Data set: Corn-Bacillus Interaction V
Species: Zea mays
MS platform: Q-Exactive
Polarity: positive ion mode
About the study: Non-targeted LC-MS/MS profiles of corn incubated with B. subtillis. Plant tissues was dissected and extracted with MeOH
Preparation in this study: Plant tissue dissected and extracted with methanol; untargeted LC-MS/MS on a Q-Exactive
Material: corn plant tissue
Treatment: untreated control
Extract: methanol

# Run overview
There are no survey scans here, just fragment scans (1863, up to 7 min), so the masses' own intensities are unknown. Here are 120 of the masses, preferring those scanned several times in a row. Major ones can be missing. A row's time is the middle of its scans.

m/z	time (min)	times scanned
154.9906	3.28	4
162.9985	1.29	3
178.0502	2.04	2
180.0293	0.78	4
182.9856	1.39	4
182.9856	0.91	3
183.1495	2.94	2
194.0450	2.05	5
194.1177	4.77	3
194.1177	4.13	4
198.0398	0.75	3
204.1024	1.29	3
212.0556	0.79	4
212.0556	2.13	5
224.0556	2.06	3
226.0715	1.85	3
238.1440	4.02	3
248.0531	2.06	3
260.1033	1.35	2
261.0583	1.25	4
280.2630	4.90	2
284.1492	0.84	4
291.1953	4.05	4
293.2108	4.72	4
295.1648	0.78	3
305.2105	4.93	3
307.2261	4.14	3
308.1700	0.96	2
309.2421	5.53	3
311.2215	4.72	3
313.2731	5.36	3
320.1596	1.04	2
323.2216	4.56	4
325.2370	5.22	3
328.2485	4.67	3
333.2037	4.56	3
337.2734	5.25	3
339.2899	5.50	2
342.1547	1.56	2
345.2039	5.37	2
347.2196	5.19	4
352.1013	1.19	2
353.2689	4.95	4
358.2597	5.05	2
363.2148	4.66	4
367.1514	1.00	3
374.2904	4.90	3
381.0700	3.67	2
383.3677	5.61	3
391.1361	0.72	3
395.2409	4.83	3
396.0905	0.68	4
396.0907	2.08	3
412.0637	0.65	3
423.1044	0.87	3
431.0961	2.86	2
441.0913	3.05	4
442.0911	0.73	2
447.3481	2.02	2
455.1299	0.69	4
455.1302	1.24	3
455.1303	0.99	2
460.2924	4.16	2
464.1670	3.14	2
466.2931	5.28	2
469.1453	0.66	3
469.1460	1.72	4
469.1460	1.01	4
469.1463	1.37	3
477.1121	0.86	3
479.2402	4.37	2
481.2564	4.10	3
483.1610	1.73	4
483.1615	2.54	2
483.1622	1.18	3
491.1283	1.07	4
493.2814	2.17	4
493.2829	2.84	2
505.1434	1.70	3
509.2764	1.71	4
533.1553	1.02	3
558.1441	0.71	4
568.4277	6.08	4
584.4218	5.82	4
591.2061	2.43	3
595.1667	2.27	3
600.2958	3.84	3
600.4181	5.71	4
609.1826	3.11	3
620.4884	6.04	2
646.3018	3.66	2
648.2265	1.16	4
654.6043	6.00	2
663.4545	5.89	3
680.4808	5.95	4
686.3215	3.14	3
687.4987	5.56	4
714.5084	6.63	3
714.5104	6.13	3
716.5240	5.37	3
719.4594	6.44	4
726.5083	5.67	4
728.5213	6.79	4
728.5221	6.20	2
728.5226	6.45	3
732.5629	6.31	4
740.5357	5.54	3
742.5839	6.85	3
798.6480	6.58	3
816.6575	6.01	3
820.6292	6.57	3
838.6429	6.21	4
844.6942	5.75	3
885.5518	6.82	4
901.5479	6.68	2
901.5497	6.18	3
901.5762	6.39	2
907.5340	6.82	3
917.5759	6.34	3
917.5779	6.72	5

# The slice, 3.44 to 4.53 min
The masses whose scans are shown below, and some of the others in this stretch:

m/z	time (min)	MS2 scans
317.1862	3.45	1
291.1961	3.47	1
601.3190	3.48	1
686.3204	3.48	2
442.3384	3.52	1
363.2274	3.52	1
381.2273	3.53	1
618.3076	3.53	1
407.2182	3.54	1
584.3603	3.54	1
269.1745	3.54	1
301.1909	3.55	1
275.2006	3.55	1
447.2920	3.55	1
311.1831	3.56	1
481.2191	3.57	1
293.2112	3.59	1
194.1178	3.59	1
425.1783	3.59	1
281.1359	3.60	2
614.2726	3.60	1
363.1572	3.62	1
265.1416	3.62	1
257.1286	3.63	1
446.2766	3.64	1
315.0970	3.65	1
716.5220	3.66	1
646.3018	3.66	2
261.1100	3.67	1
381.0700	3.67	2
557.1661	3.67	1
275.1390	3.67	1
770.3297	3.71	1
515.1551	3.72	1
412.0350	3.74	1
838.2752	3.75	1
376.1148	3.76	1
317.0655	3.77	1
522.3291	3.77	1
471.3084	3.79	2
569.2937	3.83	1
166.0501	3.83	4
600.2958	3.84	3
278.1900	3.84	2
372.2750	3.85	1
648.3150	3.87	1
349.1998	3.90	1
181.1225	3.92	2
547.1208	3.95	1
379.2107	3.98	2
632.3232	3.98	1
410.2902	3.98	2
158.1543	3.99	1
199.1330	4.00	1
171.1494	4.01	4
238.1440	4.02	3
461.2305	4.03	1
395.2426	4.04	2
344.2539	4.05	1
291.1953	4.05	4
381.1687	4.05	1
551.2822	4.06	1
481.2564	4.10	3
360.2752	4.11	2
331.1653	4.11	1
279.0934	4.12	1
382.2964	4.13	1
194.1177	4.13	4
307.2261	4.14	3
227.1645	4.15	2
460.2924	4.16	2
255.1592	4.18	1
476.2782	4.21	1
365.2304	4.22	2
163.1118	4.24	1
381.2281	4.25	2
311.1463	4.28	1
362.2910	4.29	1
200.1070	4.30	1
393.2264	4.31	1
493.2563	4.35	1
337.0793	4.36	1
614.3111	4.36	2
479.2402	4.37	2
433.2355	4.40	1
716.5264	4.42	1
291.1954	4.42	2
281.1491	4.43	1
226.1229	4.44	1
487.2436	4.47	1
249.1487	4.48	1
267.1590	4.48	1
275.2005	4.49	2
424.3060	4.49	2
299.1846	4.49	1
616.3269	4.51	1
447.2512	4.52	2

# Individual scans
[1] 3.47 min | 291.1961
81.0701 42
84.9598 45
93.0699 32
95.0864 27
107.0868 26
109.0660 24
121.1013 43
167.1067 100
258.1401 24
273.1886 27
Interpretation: The ion is C18H27O3+. Estimated probability 1.00.
Annotated peaks:
- 167.1067 = C10H15O2+
- 121.1013 = C9H13+
- 95.0864 = C7H11+
- 93.0699 = C7H9+
- 81.0701 = C6H9+

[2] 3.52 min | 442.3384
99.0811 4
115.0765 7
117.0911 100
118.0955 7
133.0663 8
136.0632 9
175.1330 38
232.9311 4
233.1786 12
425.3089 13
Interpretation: Tentatively PPG (7), CC(O)COC(C)COC(C)COC(C)COC(C)COC(C)COC(C)CO or a related isomer (C21H44O8, [M+NH4]+). This ion alone may not settle the call. Estimated probability 0.56.
Annotated peaks:
- 233.1786 = C15H23NO+•
- 175.1330 = C9H19O3+
- 117.0911 = C6H13O2+

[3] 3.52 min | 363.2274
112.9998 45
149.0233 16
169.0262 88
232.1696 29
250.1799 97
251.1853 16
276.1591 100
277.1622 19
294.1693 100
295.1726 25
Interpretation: Candidate ion formulas, none certain: C20H31N2O4+ 0.37.

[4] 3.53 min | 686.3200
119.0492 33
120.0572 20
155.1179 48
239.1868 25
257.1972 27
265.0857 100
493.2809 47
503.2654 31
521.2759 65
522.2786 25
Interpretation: Low-mass fragments fit 155.1179 C8H15N2O+. Candidate ion formulas, none certain: C38H48N5O3S2+ 0.14.

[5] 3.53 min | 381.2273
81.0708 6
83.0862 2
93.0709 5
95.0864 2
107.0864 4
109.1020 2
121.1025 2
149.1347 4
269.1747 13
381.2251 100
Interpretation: Ion formula probably C21H33O6+. This scan alone may not settle the call. Estimated probability 0.73.
Annotated peaks:
- 381.2251 = C21H33O6+ precursor
- 269.1747 = C15H25O4+
- 109.1020 = C8H13+
- 107.0864 = C8H11+
- 95.0864 = C7H11+
- 93.0709 = C7H9+
- 83.0862 = C6H11+
- 81.0708 = C6H9+

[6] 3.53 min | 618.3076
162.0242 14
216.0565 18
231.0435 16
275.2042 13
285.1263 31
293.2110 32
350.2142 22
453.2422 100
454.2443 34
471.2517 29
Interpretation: Ion formula probably C28H48N3O10S+. This scan alone may not settle the call. Estimated probability 0.60.
Annotated peaks:
- 471.2517 = C23H39N2O6S+
- 453.2422 = C23H37N2O5S+
- 350.2142 = C20H32NO2S+
- 293.2110 = C18H29O3+
- 275.2042 = C15H31O2S+
- 162.0242 = C8H6N2S+•

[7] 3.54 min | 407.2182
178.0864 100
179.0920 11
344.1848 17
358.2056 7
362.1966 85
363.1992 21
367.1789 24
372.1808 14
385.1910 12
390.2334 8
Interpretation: Losses from the precursor: H2O + NH3 to 372.1808, CH3NO to 362.1966.

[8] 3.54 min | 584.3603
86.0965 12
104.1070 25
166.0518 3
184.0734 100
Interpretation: Low-mass fragments fit 104.1070 C5H14NO+, 86.0965 C5H12N+.

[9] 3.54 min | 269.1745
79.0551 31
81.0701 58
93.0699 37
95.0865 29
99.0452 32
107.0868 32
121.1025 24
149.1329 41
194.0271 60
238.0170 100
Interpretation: The ion is C15H25O4+. This scan alone may not settle the call.

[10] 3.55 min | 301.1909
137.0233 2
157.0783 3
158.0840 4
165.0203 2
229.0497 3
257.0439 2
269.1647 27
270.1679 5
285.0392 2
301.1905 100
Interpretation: Ion formula probably C18H25N2O2+. Estimated probability 0.57.
Annotated peaks:
- 301.1905 = C18H25N2O2+ precursor
- 269.1647 = C17H21N2O+ (loss of CH4O)
- 158.0840 = C10H10N2+•

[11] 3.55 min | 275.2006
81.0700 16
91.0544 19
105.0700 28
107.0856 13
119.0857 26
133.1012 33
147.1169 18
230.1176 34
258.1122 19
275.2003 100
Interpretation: The ion is C18H27O2+. Estimated probability 1.00.
Annotated peaks:
- 275.2003 = C18H27O2+ precursor
- 147.1169 = C11H15+
- 133.1012 = C10H13+
- 119.0857 = C9H11+
- 107.0856 = C8H11+
- 105.0700 = C8H9+
- 91.0544 = C7H7+
- 81.0700 = C6H9+

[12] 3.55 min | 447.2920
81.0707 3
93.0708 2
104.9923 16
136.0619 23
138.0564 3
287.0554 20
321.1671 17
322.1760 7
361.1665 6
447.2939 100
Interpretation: Appears at about the same time as scan 2, and together they fit one molecule, C21H44O8, as [M+NH4]+ there and [M+Na]+ here. That would make the ion C21H44NaO8+.

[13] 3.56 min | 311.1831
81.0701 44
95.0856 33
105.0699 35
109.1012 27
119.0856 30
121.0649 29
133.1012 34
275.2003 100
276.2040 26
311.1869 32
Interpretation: Low-mass fragments fit 133.1012 C10H13+, 119.0856 C9H11+, 109.1012 C8H13+, 105.0699 C8H9+, 95.0856 C7H11+, 81.0701 C6H9+.

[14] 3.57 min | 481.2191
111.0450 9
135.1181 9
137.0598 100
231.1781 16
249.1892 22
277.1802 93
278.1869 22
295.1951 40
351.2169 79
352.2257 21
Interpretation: Not annotated.

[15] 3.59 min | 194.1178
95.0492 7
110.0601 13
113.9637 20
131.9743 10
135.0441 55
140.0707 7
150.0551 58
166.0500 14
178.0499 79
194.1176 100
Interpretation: Ion C11H16NO2+, likely [M+H]+ of C11H15NO2; structure open. Estimated probability 0.72.
Annotated peaks:
- 194.1176 = C11H16NO2+ precursor
- 150.0551 = C8H8NO2+ (loss of C3H8)
- 140.0707 = C7H10NO2+ (loss of C4H6)
- 135.0441 = C8H7O2+ (loss of C3H9N)
- 110.0601 = C6H8NO+ (loss of C5H8O)
- 95.0492 = C6H7O+ (loss of C5H9NO)

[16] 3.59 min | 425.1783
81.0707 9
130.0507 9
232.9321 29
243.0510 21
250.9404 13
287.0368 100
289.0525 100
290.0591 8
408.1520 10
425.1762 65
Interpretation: Ion C19H30NaO9+, likely [M+Na]+ of C19H30O9; structure open. This scan alone may not settle the call. Estimated probability 0.91.
Annotated peaks:
- 425.1762 = C19H30NaO9+ precursor
- 289.0525 = C9H14NaO9+
- 287.0368 = C9H12NaO9+
- 243.0510 = C10H11O7+
- 81.0707 = C6H9+
Possible structures for C19H30O9 [M+Na]+ (probability):
- C=CC(C)(CCC=C(C)C)OC1OC(COC(=O)CC(=O)O)C(O)C(O)C1O, p=0.44
- CC(C)=CCCC(C)=CCOC1OC(COC(=O)CC(=O)O)C(O)C(O)C1O, p=0.16
- something else, p=0.40

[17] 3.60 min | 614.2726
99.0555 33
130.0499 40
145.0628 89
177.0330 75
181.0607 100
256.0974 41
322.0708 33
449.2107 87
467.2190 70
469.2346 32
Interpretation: Ion formula probably C28H44N3O10S+. This scan alone may not settle the call. Estimated probability 0.67.
Annotated peaks:
- 449.2107 = C23H33N2O5S+
- 181.0607 = C8H9N2O3+
- 145.0628 = C8H7N3+•
- 130.0499 = C5H8NO3+
- 99.0555 = C4H7N2O+

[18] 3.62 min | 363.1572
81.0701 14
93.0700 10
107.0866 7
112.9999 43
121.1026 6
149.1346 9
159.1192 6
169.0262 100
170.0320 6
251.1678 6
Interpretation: Low-mass fragments fit 93.0700 C7H9+, 81.0701 C6H9+.

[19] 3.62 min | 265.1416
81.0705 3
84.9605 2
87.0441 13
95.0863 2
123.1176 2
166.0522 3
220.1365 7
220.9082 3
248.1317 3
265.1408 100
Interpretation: The ion is C13H22NaO4+. This ion alone may not settle the call.

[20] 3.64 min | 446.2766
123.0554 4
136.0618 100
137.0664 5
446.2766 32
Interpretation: Candidate ion formulas, none certain: C23H36N5O4+ 0.53. Top candidate: [M+H]+ of C23H35N5O4. If C23H36N5O4+: assigned ions: 136.0618 C5H6N5+, 123.0554 C6H7N2O+.

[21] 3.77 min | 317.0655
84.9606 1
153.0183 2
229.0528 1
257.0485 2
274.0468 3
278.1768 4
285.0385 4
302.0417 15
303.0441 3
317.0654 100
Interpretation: The ion is C16H13O7+. Estimated probability 1.00.
Annotated peaks:
- 317.0654 = C16H13O7+ precursor
- 302.0417 = C15H10O7+•
- 285.0385 = C15H9O6+ (loss of CH4O)
- 274.0468 = C14H10O6+•
- 153.0183 = C7H5O4+

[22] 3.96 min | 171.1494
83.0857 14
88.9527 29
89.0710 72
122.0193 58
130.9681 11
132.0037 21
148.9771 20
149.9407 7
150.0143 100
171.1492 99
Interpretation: Ion formula probably C9H19N2O+. This spectrum alone may not be enough to confirm it. Some main peaks are unassigned, so the spectrum may be mixed.

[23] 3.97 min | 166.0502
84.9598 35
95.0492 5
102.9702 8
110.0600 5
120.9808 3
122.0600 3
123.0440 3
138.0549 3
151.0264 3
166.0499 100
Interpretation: Probably not a sample metabolite as such: calcium adduct ion, CaC2H12N3O3+. Estimated probability 0.59.

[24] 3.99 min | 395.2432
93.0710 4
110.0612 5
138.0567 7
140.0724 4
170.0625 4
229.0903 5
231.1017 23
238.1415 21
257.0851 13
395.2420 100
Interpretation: Ion formula probably C22H35O6+. This spectrum alone may not be enough to confirm it.

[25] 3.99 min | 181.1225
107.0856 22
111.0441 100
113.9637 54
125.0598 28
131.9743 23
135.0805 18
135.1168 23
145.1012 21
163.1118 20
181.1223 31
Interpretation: Ion C11H17O2+, likely [M+H]+ of C11H16O2; structure open. Estimated probability 0.76.
Annotated peaks:
- 181.1223 = C11H17O2+ precursor
- 163.1118 = C11H15O+ (loss of H2O)
- 145.1012 = C11H13+ (loss of 2 H2O)
- 135.1168 = C10H15+ (loss of CH2O2)
- 135.0805 = C9H11O+ (loss of C2H6O)
- 125.0598 = C7H9O2+ (loss of C4H8)
- 111.0441 = C6H7O2+ (loss of C5H10)
- 107.0856 = C8H11+ (loss of C3H6O2)

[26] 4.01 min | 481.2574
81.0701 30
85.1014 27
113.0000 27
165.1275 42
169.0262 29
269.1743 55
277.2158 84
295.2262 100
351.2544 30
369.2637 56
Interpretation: Low-mass fragments fit 165.1275 C11H17O+, 85.1014 C6H13+, 81.0701 C6H9+. Candidate ion formulas, none certain: C22H42O9P+ 0.37.

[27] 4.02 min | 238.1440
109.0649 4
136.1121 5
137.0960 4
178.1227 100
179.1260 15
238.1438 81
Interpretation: Ion C13H20NO3+, likely [M+H]+ of C13H19NO3; structure open. Estimated probability 0.77.
Annotated peaks:
- 238.1438 = C13H20NO3+ precursor
- 178.1227 = C11H16NO+ (loss of C2H4O2)
- 136.1121 = C9H14N+
- 109.0649 = C7H9O+

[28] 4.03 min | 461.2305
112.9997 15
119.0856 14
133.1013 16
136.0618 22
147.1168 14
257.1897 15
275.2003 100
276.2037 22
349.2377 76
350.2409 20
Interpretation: Low-mass fragments fit 147.1168 C11H15+, 136.0618 C5H6N5+, 133.1013 C10H13+, 119.0856 C9H11+.

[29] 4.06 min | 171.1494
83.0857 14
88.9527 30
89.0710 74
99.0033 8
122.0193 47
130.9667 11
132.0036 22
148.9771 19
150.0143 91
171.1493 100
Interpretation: The ion is C9H19N2O+. Possibly formed in the source. Some main peaks are unassigned, so the spectrum may be mixed.

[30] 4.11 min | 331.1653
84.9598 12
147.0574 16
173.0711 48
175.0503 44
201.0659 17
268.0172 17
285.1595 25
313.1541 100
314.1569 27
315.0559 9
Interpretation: Ion C18H23N2O4+, likely [M+H]+ of C18H22N2O4; structure open. Estimated probability 0.79.
Annotated peaks:
- 313.1541 = C18H21N2O3+ (loss of H2O)
- 285.1595 = C17H21N2O2+ (loss of CH2O2)
- 201.0659 = C11H9N2O2+
- 175.0503 = C9H7N2O2+
- 173.0711 = C10H9N2O+

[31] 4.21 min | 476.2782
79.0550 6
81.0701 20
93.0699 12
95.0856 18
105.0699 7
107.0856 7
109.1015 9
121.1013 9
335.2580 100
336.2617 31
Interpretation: The ion is C23H43NO7P+. Estimated probability 1.00. Likely class: Glycerophospholipids.
Annotated peaks:
- 335.2580 = C21H35O3+
- 121.1013 = C9H13+
- 109.1015 = C8H13+
- 107.0856 = C8H11+
- 105.0699 = C8H9+
- 95.0856 = C7H11+
- 93.0699 = C7H9+
- 81.0701 = C6H9+
- 79.0550 = C6H7+

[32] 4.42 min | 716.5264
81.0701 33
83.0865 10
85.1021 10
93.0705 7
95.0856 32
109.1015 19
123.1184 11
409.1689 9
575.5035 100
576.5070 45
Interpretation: Lipid: PE 34:2 (C39H74NO8P, [M+H]+).
Annotated peaks:
- 575.5035 = C37H67O4+
- 109.1015 = C8H13+
- 95.0856 = C7H11+
- 93.0705 = C7H9+
- 85.1021 = C6H13+
- 83.0865 = C6H11+
- 81.0701 = C6H9+

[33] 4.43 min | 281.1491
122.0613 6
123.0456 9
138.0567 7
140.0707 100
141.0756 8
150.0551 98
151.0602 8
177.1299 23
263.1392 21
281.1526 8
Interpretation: Ion C14H21N2O4+, likely [M+H]+ of C14H20N2O4; structure open. Estimated probability 0.81.
Annotated peaks:
- 281.1526 = C14H21N2O4+ precursor
- 263.1392 = C14H19N2O3+ (loss of H2O)
- 150.0551 = C8H8NO2+
- 140.0707 = C7H10NO2+

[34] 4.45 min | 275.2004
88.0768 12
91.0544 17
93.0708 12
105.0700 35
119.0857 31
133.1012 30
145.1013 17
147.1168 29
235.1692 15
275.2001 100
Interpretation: The ion is C18H27O2+. Estimated probability 1.00.
Annotated peaks:
- 275.2001 = C18H27O2+ precursor
- 235.1692 = C15H23O2+ (loss of C3H4)
- 147.1168 = C11H15+
- 145.1013 = C11H13+
- 133.1012 = C10H13+
- 119.0857 = C9H11+
- 105.0700 = C8H9+
- 93.0708 = C7H9+
- 91.0544 = C7H7+

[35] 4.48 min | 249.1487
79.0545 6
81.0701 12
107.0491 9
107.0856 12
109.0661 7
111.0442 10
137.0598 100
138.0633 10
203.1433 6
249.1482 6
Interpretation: The ion is C15H21O3+. Estimated probability 1.00.
Annotated peaks:
- 249.1482 = C15H21O3+ precursor
- 203.1433 = C14H19O+ (loss of CH2O2)
- 137.0598 = C8H9O2+
- 111.0442 = C6H7O2+
- 107.0856 = C8H11+
- 107.0491 = C7H7O+
- 81.0701 = C6H9+
- 79.0545 = C6H7+

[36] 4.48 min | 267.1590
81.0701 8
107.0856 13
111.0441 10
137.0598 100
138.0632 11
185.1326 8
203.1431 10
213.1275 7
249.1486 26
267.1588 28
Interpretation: The ion is C15H23O4+. Estimated probability 1.00.
Annotated peaks:
- 267.1588 = C15H23O4+ precursor
- 249.1486 = C15H21O3+ (loss of H2O)
- 213.1275 = C15H17O+ (loss of 3 H2O)
- 203.1431 = C14H19O+ (loss of CH2O2 + H2O)
- 185.1326 = C14H17+
- 137.0598 = C8H9O2+
- 111.0441 = C6H7O2+
- 107.0856 = C8H11+
- 81.0701 = C6H9+

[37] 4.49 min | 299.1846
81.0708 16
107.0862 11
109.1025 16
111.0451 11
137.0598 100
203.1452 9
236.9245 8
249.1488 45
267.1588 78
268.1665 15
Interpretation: Ion C16H27O5+, likely [M+H]+ of C16H26O5; structure open. Estimated probability 0.93.
Annotated peaks:
- 268.1665 = C15H24O4+•
- 267.1588 = C15H23O4+ (loss of CH4O)
- 249.1488 = C15H21O3+
- 137.0598 = C8H9O2+
- 107.0862 = C8H11+
- 81.0708 = C6H9+
Possible structures for C16H26O5 [M+H]+ (probability):
- 9-(2-methoxy-3,4-dimethyl-5-oxofuran-2-yl)nonanoic acid, COC1(CCCCCCCCC(=O)O)OC(=O)C(C)=C1C (in silico), p=0.13
- something else, p=0.87

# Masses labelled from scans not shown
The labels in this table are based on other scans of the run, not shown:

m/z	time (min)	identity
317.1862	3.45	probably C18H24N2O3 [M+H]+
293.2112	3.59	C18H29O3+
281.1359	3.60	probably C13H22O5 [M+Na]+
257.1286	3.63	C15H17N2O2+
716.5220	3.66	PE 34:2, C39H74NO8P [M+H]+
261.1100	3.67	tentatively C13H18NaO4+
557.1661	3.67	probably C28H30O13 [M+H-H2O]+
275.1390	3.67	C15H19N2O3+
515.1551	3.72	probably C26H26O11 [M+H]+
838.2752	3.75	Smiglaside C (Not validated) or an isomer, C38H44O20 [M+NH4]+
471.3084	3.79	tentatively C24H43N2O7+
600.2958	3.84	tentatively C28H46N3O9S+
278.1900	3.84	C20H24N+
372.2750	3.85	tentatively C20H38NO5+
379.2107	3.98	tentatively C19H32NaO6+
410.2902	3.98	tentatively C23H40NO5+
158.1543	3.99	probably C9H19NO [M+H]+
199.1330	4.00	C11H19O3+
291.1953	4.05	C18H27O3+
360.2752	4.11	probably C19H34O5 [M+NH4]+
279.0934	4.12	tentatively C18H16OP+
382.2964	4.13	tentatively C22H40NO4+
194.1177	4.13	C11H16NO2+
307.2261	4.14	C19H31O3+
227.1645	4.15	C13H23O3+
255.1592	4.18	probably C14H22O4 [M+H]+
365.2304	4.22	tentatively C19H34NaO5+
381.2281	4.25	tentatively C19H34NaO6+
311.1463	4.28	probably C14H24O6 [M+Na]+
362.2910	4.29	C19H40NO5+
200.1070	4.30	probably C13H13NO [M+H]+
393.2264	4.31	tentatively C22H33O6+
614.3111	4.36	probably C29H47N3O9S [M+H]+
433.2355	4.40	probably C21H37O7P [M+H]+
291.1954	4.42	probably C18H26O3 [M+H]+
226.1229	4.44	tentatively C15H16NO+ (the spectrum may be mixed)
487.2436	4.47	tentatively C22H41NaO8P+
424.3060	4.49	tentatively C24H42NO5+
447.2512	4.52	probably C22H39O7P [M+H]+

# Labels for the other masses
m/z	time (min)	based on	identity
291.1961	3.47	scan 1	C18H27O3+
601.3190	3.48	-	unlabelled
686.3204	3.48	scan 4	unlabelled
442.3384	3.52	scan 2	tentatively PPG (7) or an isomer, C21H44O8 [M+NH4]+, usually a lab contaminant
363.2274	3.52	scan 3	unlabelled
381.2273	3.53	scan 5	tentatively C21H33O6+
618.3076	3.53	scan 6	tentatively C28H48N3O10S+
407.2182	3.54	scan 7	unlabelled
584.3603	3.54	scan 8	unlabelled
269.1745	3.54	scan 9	probably C15H25O4+
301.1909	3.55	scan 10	tentatively C18H25N2O2+
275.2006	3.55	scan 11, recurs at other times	C18H27O2+ (perhaps background, or a peak's tail)
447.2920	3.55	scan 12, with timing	probably [M+Na]+ of the molecule that gives 442.3384 (tentatively PPG (7) or an isomer), usually a lab contaminant
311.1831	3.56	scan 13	unlabelled
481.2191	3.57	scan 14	unlabelled
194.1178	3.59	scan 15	probably C11H15NO2 [M+H]+
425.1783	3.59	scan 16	probably C19H30O9 [M+Na]+
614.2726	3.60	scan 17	tentatively C28H44N3O10S+
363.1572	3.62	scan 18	unlabelled
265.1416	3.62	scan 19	probably C13H22NaO4+
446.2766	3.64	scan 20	unlabelled
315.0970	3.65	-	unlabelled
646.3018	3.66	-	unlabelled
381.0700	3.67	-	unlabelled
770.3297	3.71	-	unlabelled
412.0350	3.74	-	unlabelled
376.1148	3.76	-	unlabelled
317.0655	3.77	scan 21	C16H13O7+
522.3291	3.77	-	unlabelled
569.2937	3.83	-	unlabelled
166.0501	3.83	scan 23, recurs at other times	probably a calcium adduct ion (perhaps background, or a peak's tail)
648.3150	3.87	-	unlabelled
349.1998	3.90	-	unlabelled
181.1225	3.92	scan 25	probably C11H16O2 [M+H]+
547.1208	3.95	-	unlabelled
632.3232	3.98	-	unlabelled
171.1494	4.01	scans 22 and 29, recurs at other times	tentatively C9H19N2O+ (the spectrum may be mixed) (perhaps background, or a peak's tail)
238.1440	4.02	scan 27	probably C13H19NO3 [M+H]+
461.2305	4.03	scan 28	unlabelled
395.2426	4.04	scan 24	tentatively C22H35O6+
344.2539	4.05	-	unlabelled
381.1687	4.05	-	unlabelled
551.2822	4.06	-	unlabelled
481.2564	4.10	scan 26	unlabelled
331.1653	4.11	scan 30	probably C18H22N2O4 [M+H]+
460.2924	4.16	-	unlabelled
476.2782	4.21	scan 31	C23H43NO7P+
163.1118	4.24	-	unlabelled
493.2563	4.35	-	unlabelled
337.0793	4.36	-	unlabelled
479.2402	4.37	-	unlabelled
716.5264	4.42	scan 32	PE 34:2, C39H74NO8P [M+H]+
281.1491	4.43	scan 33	probably C14H20N2O4 [M+H]+
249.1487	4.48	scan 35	C15H21O3+
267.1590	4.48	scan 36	C15H23O4+
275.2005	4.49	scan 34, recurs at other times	C18H27O2+ (perhaps background, or a peak's tail)
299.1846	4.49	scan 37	probably C16H26O5 [M+H]+
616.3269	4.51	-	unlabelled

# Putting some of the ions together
- At 3.52 min, 2 masses probably come from one molecule, tentatively PPG (7) or an isomer (C21H44O8), usually a lab contaminant: 442.3384 [M+NH4]+ and 447.2920 [M+Na]+.